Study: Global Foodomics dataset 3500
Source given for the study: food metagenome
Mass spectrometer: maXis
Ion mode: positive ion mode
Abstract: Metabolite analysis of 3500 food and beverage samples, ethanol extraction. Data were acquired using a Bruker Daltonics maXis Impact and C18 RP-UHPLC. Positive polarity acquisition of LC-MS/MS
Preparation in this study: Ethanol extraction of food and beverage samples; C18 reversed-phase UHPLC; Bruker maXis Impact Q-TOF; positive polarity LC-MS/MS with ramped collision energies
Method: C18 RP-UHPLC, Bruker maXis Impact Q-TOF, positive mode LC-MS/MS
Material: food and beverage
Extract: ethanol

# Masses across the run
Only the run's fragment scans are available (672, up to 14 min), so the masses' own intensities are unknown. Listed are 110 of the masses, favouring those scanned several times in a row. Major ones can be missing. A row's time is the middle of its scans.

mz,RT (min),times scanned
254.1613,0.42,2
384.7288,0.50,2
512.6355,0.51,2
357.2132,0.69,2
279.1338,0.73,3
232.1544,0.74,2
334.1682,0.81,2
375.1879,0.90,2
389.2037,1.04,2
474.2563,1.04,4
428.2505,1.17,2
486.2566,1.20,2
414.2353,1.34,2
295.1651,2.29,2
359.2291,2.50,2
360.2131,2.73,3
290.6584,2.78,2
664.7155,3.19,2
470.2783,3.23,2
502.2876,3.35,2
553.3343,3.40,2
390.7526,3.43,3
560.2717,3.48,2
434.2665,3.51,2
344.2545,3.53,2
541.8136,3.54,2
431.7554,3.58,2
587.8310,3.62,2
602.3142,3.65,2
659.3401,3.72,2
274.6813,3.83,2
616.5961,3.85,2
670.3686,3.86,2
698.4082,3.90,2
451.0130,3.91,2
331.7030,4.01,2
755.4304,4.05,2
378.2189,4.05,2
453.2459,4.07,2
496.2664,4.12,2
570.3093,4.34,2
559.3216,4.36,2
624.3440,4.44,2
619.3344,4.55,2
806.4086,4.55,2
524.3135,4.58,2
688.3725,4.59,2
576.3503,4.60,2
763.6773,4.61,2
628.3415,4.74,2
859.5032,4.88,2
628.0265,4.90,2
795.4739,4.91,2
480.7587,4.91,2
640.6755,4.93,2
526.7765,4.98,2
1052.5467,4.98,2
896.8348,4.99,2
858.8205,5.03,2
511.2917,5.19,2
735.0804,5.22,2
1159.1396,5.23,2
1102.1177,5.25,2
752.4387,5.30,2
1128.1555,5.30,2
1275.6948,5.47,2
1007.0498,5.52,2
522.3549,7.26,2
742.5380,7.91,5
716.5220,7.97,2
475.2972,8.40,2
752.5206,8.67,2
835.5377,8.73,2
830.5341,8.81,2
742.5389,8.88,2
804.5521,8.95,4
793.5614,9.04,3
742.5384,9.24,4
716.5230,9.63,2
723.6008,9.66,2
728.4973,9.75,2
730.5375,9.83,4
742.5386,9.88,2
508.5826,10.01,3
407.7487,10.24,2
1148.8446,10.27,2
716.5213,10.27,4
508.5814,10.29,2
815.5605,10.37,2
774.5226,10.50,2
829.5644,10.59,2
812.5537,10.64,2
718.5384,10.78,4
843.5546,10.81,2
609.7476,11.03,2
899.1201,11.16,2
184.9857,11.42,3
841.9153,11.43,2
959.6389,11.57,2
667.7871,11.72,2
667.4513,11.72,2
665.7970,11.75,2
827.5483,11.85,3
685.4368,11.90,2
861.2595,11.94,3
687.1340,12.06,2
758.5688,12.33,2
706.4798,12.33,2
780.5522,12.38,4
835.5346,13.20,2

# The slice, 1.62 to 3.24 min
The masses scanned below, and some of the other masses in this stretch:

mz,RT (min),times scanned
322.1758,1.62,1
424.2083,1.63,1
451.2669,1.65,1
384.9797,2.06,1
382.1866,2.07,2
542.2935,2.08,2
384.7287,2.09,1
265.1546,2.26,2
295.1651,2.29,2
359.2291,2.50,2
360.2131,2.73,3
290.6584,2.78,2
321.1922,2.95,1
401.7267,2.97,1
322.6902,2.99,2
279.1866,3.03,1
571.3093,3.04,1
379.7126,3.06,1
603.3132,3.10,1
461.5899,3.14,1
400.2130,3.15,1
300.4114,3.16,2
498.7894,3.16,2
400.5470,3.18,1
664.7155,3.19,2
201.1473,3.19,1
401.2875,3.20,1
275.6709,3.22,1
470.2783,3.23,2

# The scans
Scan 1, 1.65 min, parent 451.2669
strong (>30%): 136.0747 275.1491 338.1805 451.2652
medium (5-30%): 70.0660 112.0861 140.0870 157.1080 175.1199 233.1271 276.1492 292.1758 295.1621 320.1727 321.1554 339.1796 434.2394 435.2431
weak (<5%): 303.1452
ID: Ion formula C21H35N6O5+; adduct and structure open. Class: Polypeptides.
Fragment ions: 70.0660 C4H8N+; 112.0861 C5H10N3+; 157.1080 C6H13N4O+; 233.1271 C11H15N5O+•; 275.1491 C14H19N4O2+ (C7H16N2O3 lost); 276.1492 C18H18N3+; 292.1758 C14H22N5O2+ (C7H13NO3 lost); 303.1452 C15H19N4O3+ (C6H16N2O2 lost); 321.1554 C15H21N4O4+ (C6H14N2O lost); 339.1796 C16H25N3O5+•; 434.2394 C21H32N5O5+ (NH3 lost); 451.2652 C21H35N6O5+ precursor

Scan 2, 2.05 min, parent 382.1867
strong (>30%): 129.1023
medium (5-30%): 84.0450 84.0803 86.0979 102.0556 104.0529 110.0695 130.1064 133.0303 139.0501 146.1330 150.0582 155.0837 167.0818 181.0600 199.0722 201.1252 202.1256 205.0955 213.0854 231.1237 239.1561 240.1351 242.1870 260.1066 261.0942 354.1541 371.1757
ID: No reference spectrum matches. Formula: undetermined. Low-mass fragments fit 167.0818 C8H11N2O2+, 139.0501 C6H7N2O2+, 129.1023 C6H13N2O+, 102.0556 C4H8NO2+, 84.0803 C5H10N+, 84.0450 C4H6NO+.

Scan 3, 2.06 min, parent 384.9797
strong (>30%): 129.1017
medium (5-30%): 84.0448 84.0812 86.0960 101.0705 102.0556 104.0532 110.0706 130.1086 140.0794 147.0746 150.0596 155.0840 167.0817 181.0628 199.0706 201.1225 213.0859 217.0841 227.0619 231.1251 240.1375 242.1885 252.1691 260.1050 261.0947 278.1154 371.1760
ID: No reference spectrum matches. Formula: undetermined. Low-mass fragments fit 167.0817 C8H11N2O2+, 110.0706 C5H8N3+, 102.0556 C4H8NO2+, 101.0705 C4H9N2O+, 86.0960 C5H12N+, 84.0812 C5H10N+, 84.0448 C4H6NO+.

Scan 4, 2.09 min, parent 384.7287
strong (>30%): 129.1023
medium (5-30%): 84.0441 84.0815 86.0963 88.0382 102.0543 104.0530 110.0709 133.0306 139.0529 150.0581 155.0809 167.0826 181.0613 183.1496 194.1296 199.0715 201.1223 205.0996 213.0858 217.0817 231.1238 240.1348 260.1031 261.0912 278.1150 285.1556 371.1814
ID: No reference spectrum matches. Formula: undetermined. Low-mass fragments fit 129.1023 C6H13N2O+, 110.0709 C5H8N3+, 102.0543 C4H8NO2+, 86.0963 C5H12N+, 84.0815 C5H10N+, 84.0441 C4H6NO+.

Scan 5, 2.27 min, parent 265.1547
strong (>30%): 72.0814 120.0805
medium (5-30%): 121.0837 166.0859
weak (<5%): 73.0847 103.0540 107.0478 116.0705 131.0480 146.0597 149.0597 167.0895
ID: Likely formula C14H20N2O3 ([M+H]+, ion C14H21N2O3+). Class: Carboxylic acids and derivatives.
Fragment ions: 72.0814 C4H10N+ (C10H11NO3 lost); 103.0540 C8H7+ (C6H14N2O3 lost); 120.0805 C8H10N+ (C6H11NO3 lost); 166.0859 C9H12NO2+ (C5H9NO lost)
Chance of each structure for C14H20N2O3 [M+H]+: 0.10 Valylphenylalanine, CC(C)C(N)C(=O)NC(Cc1ccccc1)C(=O)O; 0.90 something else

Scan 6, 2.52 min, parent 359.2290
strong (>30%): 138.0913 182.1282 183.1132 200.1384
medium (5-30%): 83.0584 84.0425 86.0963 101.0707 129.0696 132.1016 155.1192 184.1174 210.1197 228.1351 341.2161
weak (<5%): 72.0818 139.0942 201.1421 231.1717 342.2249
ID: [M+H]+ of C16H30N4O5; a weak lead is Gln-Val-Leu, CC(C)CC(NC(=O)C(NC(=O)C(N)CCC(N)=O)C(C)C)C(=O)O or something close to it.
Fragment ions: 86.0963 C5H12N+; 101.0707 C4H9N2O+; 129.0696 C10H9+; 132.1016 C6H14NO2+; 138.0913 C8H12NO+; 182.1282 C9H16N3O+ (C7H15NO4 lost); 183.1132 C9H15N2O2+ (C7H16N2O3 lost); 200.1384 C9H18N3O2+ (C7H13NO3 lost); 228.1351 C10H18N3O3+ (C6H13NO2 lost)
Chance of each structure for C16H30N4O5 [M+H]+: 0.37 Gln-Val-Leu, CC(C)CC(NC(=O)C(NC(=O)C(N)CCC(N)=O)C(C)C)C(=O)O; 0.11 Gln-Val-Ile, CCC(C)C(NC(=O)C(NC(=O)C(N)CCC(N)=O)C(C)C)C(=O)O; 0.52 something else

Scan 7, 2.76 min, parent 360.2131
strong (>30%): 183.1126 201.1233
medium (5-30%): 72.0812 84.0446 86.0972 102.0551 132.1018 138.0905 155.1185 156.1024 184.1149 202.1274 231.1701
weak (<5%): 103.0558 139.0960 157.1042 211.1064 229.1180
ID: [M+H]+ of C16H29N3O6; a weak lead is Glu-Val-Leu, CC(C)CC(NC(=O)C(NC(=O)C(N)CCC(=O)O)C(C)C)C(=O)O or something close to it.
Fragment ions: 72.0812 C4H10N+; 84.0446 C4H6NO+; 86.0972 C5H12N+; 102.0551 C4H8NO2+; 132.1018 C6H14NO2+; 138.0905 C8H12NO+; 155.1185 C8H15N2O+; 156.1024 C8H14NO2+; 183.1126 C9H15N2O2+ (C7H15NO4 lost); 201.1233 C9H17N2O3+ (C7H13NO3 lost); 231.1701 C11H23N2O3+ (C5H7NO3 lost)
Chance of each structure for C16H29N3O6 [M+H]+: 0.32 Glu-Val-Leu, CC(C)CC(NC(=O)C(NC(=O)C(N)CCC(=O)O)C(C)C)C(=O)O; 0.11 Glu-Val-Ile, CCC(C)C(NC(=O)C(NC(=O)C(N)CCC(=O)O)C(C)C)C(=O)O; 0.57 something else

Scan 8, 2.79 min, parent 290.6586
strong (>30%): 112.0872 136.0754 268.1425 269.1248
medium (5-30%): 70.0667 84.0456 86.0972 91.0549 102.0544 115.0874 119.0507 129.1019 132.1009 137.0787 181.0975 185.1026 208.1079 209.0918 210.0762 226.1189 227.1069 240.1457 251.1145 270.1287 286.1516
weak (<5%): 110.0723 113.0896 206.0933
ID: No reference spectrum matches. Formula: undetermined.

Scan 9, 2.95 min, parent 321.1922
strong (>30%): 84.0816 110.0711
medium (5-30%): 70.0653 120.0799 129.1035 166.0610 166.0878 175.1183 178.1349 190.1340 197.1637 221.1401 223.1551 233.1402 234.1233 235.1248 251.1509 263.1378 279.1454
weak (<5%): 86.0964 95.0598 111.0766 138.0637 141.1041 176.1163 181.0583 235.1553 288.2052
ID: Likely formula C16H24N4O3 ([M+H]+, ion C16H25N4O3+). A better scan would help confirm this.
Fragment ions: 70.0653 C4H8N+; 84.0816 C5H10N+; 86.0964 C5H12N+; 110.0711 C5H8N3+; 120.0799 C8H10N+; 166.0610 C7H8N3O2+ (C9H17NO lost); 175.1183 C6H15N4O2+ (C10H10O lost); 190.1340 C11H16N3+ (C5H9NO3 lost); 223.1551 C11H19N4O+ (C5H6O2 lost); 233.1402 C12H17N4O+ (C4H8O2 lost); 234.1233 C12H16N3O2+ (C4H9NO lost); 251.1509 C12H19N4O2+ (C4H6O lost); 263.1378 C14H19N2O3+ (C2H6N2 lost); 279.1454 C13H19N4O3+ (C3H6 lost)
Chance of each structure for C16H24N4O3 [M+H]+: 0.13 CN=C(N)NCCCCNC(=O)C=Cc1ccc(O)c(OC)c1 (in silico); 0.87 something else

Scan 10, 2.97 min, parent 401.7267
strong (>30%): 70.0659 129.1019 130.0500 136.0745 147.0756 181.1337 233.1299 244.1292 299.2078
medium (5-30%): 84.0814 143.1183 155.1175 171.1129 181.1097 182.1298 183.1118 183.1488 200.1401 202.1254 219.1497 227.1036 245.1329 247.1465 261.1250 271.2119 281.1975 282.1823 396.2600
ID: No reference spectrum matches. Formula: undetermined. Low-mass fragments fit 171.1129 C8H15N2O2+, 143.1183 C7H15N2O+, 130.0500 C5H8NO3+, 84.0814 C5H10N+.

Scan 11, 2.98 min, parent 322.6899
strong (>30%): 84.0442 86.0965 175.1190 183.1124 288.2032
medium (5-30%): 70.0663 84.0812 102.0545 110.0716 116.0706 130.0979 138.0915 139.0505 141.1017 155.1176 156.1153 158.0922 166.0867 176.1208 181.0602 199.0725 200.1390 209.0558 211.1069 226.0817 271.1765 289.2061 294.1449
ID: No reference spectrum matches. Formula: undetermined. Low-mass fragments fit 116.0706 C5H10NO2+, 102.0545 C4H8NO2+, 86.0965 C5H12N+, 84.0812 C5H10N+, 84.0442 C4H6NO+.

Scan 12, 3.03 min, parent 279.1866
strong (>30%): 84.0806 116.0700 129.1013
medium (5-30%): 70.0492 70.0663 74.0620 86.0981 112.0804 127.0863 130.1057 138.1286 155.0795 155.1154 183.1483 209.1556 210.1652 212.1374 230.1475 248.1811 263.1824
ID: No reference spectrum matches. Formula: undetermined. Low-mass fragments fit 84.0806 C5H10N+.

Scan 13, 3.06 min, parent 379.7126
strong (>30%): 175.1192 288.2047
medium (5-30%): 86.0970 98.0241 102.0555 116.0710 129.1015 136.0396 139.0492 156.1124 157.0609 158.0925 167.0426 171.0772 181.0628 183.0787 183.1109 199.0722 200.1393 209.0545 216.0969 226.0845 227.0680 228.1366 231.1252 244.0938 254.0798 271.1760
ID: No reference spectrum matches. Formula: undetermined. Low-mass fragments fit 157.0609 C6H9N2O3+, 156.1124 C7H14N3O+, 116.0710 C5H10NO2+, 102.0555 C4H8NO2+, 98.0241 C4H4NO2+, 86.0970 C5H12N+.

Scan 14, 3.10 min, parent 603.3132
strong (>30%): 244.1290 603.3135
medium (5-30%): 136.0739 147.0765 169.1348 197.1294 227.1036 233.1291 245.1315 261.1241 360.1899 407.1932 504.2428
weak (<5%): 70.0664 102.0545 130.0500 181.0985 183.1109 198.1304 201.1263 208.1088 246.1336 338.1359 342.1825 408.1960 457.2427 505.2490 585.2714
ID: Likely CC(C)C(N)C(=O)N1CCCC1C(=O)NC(Cc1ccc(O)cc1)C(=O)N1CCCC1C(=O)NC(CCC(N)=O)C(=O)O or a close isomer (C29H42N6O8, [M+H]+).
Fragment ions: 147.0765 C5H11N2O3+; 197.1294 C10H17N2O2+; 233.1291 C13H17N2O2+; 244.1290 C10H18N3O4+; 261.1241 C14H17N2O3+; 407.1932 C19H27N4O6+ (C10H16N2O2 lost); 504.2428 C24H34N5O7+ (C5H9NO lost); 603.3135 C29H43N6O8+ precursor

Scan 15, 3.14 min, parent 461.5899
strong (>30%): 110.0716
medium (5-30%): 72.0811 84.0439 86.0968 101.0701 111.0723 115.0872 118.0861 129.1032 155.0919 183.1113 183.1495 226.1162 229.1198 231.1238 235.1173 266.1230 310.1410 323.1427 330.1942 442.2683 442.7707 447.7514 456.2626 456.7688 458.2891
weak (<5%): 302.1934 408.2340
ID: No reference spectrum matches. Formula: undetermined. Low-mass fragments fit 118.0861 C5H12NO2+, 115.0872 C5H11N2O+, 86.0968 C5H12N+, 84.0439 C4H6NO+, 72.0811 C4H10N+.

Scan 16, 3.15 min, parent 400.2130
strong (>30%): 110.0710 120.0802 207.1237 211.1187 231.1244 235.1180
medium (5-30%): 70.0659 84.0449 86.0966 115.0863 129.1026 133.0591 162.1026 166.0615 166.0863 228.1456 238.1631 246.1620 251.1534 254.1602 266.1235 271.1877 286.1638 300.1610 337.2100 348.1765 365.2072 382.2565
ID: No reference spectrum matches. Formula: undetermined. Low-mass fragments fit 162.1026 C9H12N3+, 129.1026 C6H13N2O+, 120.0802 C8H10N+, 115.0863 C5H11N2O+, 110.0710 C5H8N3+, 86.0966 C5H12N+, 84.0449 C4H6NO+, 70.0659 C4H8N+.

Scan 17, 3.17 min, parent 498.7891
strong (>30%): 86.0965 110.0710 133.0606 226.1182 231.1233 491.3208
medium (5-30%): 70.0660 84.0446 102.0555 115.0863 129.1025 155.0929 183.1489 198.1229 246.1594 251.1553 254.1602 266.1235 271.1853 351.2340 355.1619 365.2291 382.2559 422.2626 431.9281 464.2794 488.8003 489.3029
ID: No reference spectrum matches. Formula: undetermined. Low-mass fragments fit 129.1025 C6H13N2O+, 115.0863 C5H11N2O+, 110.0710 C5H8N3+, 102.0555 C4H8NO2+, 86.0965 C5H12N+, 84.0446 C4H6NO+.

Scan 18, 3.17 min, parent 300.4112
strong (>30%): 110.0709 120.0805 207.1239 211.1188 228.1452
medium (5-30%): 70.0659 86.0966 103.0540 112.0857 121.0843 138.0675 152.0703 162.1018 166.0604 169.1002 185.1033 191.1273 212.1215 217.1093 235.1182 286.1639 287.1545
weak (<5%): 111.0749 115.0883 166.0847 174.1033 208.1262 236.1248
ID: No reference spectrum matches. Formula: undetermined. Low-mass fragments fit 86.0966 C5H12N+.

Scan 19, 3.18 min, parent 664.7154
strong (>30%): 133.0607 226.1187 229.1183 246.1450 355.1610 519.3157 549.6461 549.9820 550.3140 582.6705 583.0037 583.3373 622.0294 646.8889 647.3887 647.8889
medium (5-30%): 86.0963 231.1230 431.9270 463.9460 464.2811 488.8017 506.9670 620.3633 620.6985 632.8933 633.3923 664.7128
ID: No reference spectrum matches. Formula: undetermined. Low-mass fragments fit 86.0963 C5H12N+.

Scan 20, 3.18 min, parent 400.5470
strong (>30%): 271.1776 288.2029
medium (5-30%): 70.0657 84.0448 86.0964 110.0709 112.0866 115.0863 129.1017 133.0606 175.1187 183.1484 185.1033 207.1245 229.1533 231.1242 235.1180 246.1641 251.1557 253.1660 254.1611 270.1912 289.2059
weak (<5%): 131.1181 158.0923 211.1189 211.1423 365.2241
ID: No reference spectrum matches. Formula: undetermined. Low-mass fragments fit 115.0863 C5H11N2O+, 112.0866 C5H10N3+, 110.0709 C5H8N3+, 86.0964 C5H12N+, 84.0448 C4H6NO+, 70.0657 C4H8N+.

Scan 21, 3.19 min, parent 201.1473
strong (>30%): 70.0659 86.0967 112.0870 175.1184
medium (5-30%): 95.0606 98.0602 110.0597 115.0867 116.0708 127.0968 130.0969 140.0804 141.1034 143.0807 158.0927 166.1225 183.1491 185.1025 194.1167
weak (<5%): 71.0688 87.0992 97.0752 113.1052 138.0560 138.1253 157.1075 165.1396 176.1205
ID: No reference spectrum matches. Formula: undetermined. Low-mass fragments fit 143.0807 C6H11N2O2+, 130.0969 C5H12N3O+, 112.0870 C5H10N3+.

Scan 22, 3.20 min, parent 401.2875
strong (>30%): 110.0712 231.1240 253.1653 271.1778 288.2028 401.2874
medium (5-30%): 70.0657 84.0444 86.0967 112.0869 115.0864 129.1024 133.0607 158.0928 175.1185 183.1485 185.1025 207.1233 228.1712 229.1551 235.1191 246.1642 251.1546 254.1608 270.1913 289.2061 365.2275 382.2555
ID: [M+H]+ of C18H36N6O4; a weak lead is leucylisoleucylarginine, CCC(C)C(NC(=O)C(N)CC(C)C)C(=O)NC(CCCN=C(N)N)C(=O)O or something close to it.
Fragment ions: 70.0657 C4H8N+; 84.0444 C4H6NO+; 86.0967 C5H12N+; 110.0712 C5H8N3+; 112.0869 C5H10N3+; 115.0864 C5H11N2O+; 129.1024 C6H13N2O+; 133.0607 C4H9N2O3+; 158.0928 C6H12N3O2+; 175.1185 C6H15N4O2+; 183.1485 C10H19N2O+; 185.1025 C7H13N4O2+; 207.1233 C10H15N4O+; 228.1712 C11H22N3O2+ (C7H15N3O2 lost); 229.1551 C11H21N2O3+ (C7H16N4O lost); 253.1653 C12H21N4O2+ (C6H16N2O2 lost); 254.1608 C11H20N5O2+ (C7H17NO2 lost); 270.1913 C12H24N5O2+ (C6H13NO2 lost); 288.2028 C12H26N5O3+ (C6H11NO lost); 401.2874 C18H37N6O4+ precursor

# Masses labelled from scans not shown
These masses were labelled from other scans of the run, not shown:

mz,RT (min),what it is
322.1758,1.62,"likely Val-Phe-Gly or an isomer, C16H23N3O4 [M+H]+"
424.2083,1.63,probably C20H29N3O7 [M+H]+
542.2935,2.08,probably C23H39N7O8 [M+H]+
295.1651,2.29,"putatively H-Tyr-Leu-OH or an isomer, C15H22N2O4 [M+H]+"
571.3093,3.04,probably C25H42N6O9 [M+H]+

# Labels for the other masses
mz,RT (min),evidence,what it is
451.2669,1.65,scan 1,C21H35N6O5+
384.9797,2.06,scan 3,unassigned
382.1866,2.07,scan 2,unassigned
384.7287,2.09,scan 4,unassigned
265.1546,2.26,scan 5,probably C14H20N2O3 [M+H]+
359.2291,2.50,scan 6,"tentatively Gln-Val-Leu or an isomer, C16H30N4O5 [M+H]+"
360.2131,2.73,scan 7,"tentatively Glu-Val-Leu or an isomer, C16H29N3O6 [M+H]+"
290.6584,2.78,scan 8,unassigned
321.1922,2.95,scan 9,probably C16H24N4O3 [M+H]+
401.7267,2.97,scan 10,unassigned
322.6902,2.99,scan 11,unassigned
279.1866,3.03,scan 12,unassigned
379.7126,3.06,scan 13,unassigned
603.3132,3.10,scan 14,"likely CC(C)C(N)C(=O)N1CCCC1C(=O)NC(Cc1ccc(O)cc1)C(=O)N1CCCC1C(=O)NC(CCC(N)=O)C(=O)O or an isomer, C29H42N6O8 [M+H]+"
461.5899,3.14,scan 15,unassigned
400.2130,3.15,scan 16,unassigned
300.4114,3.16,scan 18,unassigned
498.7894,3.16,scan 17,unassigned
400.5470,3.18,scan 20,unassigned
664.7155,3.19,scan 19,unassigned
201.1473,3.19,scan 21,unassigned
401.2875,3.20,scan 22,"tentatively leucylisoleucylarginine or an isomer, C18H36N6O4 [M+H]+"
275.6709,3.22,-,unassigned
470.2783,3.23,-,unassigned